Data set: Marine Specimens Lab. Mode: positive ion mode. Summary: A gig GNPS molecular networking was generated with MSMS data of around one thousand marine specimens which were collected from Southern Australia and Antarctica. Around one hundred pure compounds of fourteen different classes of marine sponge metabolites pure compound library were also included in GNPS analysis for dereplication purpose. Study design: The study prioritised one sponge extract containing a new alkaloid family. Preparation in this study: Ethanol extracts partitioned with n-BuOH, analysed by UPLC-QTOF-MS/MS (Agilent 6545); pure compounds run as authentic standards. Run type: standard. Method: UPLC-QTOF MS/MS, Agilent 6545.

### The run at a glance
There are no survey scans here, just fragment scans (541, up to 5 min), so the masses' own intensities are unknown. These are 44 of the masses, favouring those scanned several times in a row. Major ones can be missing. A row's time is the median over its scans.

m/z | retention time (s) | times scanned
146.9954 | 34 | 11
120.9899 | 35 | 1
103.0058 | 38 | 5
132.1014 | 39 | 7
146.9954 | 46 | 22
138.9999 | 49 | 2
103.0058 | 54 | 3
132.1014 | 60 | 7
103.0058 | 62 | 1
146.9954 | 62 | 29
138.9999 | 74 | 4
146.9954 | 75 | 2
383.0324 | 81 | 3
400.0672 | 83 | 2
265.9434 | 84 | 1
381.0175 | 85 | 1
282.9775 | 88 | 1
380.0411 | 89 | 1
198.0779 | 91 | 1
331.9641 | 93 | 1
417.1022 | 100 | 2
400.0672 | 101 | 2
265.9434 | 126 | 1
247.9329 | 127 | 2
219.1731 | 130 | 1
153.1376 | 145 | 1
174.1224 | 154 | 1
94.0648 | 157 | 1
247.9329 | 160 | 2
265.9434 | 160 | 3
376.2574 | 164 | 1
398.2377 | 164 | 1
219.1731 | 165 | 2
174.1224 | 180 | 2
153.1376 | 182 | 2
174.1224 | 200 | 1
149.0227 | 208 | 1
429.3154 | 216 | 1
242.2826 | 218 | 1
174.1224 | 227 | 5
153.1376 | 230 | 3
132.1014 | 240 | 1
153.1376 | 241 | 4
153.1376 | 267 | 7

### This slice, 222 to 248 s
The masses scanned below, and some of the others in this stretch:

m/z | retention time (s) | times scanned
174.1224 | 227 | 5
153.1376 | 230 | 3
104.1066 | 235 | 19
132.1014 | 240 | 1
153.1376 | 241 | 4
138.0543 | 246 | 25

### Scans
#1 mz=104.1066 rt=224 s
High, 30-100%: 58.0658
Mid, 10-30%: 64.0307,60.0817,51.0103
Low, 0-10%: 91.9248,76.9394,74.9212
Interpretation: Composition C5H14NO+; not identified further. Class: Organonitrogen compounds.
Peak formulas, by exact mass: 60.0817: C3H10N+ loss of C2H4O; 58.0658: C3H8N+ loss of C2H6O

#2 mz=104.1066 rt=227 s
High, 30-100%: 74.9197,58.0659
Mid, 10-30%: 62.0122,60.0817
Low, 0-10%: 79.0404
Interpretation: Composition C5H14NO+; not identified further.
Peak formulas, by exact mass: 60.0817: C3H10N+ loss of C2H4O; 58.0659: C3H8N+ loss of C2H6O

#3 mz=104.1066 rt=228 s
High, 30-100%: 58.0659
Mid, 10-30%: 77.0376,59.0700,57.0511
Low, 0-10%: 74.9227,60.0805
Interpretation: Composition C5H14NO+; not identified further. Class: Organonitrogen compounds.
Peak formulas, by exact mass: 60.0805: C3H10N+ loss of C2H4O; 58.0659: C3H8N+ loss of C2H6O

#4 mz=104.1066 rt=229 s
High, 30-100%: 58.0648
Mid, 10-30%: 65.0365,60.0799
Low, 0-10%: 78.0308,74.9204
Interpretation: Composition C5H14NO+; not identified further. Class: Organonitrogen compounds.
Peak formulas, by exact mass: 60.0799: C3H10N+ loss of C2H4O; 58.0648: C3H8N+ loss of C2H6O

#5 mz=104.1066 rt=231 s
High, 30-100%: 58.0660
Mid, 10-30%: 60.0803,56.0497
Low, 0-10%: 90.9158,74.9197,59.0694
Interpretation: Composition C5H14NO+; not identified further. Class: Organonitrogen compounds.
Peak formulas, by exact mass: 60.0803: C3H10N+ loss of C2H4O; 58.0660: C3H8N+ loss of C2H6O; 56.0497: C3H6N+

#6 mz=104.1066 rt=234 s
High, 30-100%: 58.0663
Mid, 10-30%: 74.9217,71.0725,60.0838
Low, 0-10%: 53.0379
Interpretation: Composition C5H14NO+; not identified further.
Peak formulas, by exact mass: 58.0663: C3H8N+ loss of C2H6O; 53.0379: C4H5+

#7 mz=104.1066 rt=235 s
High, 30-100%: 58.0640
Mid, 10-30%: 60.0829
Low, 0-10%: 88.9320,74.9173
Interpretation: Composition C5H14NO+; not identified further. Class: Organonitrogen compounds.
Peak formulas, by exact mass: 58.0640: C3H8N+ loss of C2H6O

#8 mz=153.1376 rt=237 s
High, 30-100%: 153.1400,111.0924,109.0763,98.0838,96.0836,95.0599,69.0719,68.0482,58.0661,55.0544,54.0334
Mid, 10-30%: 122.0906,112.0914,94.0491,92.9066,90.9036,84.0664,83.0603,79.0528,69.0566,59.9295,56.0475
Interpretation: Composition C9H17N2+; not identified further. Class: Azepanes.
Peak formulas, by exact mass: 153.1400: C9H17N2+ (precursor); 111.0924: C6H11N2+ loss of C3H6; 109.0763: C6H9N2+ loss of C3H8; 95.0599: C5H7N2+ loss of C4H10; 83.0603: C4H7N2+ loss of C5H10; 79.0528: C6H7+ loss of C3H10N2; 68.0482: C4H6N+ loss of C5H11N; 58.0661: C3H8N+ loss of C6H9N; 55.0544: C4H7+ loss of C5H10N2; 54.0334: C3H4N+ loss of C6H13N

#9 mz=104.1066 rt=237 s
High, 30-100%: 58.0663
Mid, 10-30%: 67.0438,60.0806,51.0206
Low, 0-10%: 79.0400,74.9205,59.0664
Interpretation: Composition C5H14NO+; not identified further. Class: Organonitrogen compounds.
Peak formulas, by exact mass: 60.0806: C3H10N+ loss of C2H4O; 58.0663: C3H8N+ loss of C2H6O

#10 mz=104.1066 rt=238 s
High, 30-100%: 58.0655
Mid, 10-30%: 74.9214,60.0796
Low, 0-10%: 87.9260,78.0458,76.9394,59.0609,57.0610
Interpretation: Composition C5H14NO+; not identified further. Class: Organonitrogen compounds.
Peak formulas, by exact mass: 60.0796: C3H10N+ loss of C2H4O; 58.0655: C3H8N+ loss of C2H6O

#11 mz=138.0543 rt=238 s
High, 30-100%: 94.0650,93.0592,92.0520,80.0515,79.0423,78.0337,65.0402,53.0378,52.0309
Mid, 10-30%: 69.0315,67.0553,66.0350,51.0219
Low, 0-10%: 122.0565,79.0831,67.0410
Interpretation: Composition C7H8NO2+; not identified further. Class: Pyridines and derivatives.
Peak formulas, by exact mass: 94.0650: C6H8N+ loss of CO2; 78.0337: C5H4N+ loss of C2H4O2; 67.0553: C5H7+ loss of C2HNO2; 66.0350: C4H4N+ loss of C3H4O2; 53.0378: C4H5+ loss of C3H3NO2; 51.0219: C4H3+ loss of C3H5NO2

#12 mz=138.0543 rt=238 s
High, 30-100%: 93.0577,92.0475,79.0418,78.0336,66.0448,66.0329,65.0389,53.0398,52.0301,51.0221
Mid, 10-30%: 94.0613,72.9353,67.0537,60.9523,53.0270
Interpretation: Composition C7H8NO2+; not identified further. Class: Pyridines and derivatives.
Peak formulas, by exact mass: 78.0336: C5H4N+ loss of C2H4O2; 67.0537: C5H7+ loss of C2HNO2; 66.0329: C4H4N+ loss of C3H4O2; 65.0389: C5H5+ loss of C2H3NO2; 53.0398: C4H5+ loss of C3H3NO2; 51.0221: C4H3+ loss of C3H5NO2

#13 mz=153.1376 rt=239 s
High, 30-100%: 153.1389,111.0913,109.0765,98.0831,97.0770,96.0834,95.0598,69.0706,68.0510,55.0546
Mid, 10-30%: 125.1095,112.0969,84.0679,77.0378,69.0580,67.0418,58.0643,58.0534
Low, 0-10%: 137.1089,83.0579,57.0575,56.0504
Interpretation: [M+H]+ of C9H16N2. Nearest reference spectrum 1,8-Diazabicyclo[5.4.0]undec-7-ene, C1CCC2=NCCCN2CC1; the fit is partial, so an isomer is as likely. Class: Organoheterocyclic compounds > Azepanes.
Peak formulas, by exact mass: 153.1389: C9H17N2+ (precursor); 111.0913: C6H11N2+ loss of C3H6; 109.0765: C6H9N2+ loss of C3H8; 97.0770: C5H9N2+ loss of C4H8; 69.0706: C5H9+ loss of C4H8N2; 56.0504: C3H6N+ loss of C6H11N; 55.0546: C4H7+ loss of C5H10N2

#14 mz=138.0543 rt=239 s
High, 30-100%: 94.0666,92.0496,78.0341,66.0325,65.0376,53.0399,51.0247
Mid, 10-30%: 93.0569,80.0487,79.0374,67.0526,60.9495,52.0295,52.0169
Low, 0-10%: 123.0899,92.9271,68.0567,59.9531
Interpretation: Composition C7H8NO2+; not identified further. Class: Pyridines and derivatives.
Peak formulas, by exact mass: 92.0496: C6H6N+ loss of CH2O2; 80.0487: C5H6N+ loss of C2H2O2; 78.0341: C5H4N+ loss of C2H4O2; 66.0325: C4H4N+ loss of C3H4O2; 65.0376: C5H5+ loss of C2H3NO2; 53.0399: C4H5+ loss of C3H3NO2; 52.0169: C3H2N+ loss of C4H6O2

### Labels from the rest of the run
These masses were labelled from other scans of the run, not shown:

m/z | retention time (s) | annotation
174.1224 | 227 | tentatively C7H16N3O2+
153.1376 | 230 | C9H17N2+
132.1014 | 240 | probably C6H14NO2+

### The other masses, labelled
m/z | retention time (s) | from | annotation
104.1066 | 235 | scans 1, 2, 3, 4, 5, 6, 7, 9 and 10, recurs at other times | C5H14NO+ (perhaps background, or a peak's tail)
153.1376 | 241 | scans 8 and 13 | tentatively 1,8-Diazabicyclo[5.4.0]undec-7-ene or an isomer, C9H16N2 [M+H]+, usually a lab contaminant
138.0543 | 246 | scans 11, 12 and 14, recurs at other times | C7H8NO2+ (perhaps background, or a peak's tail)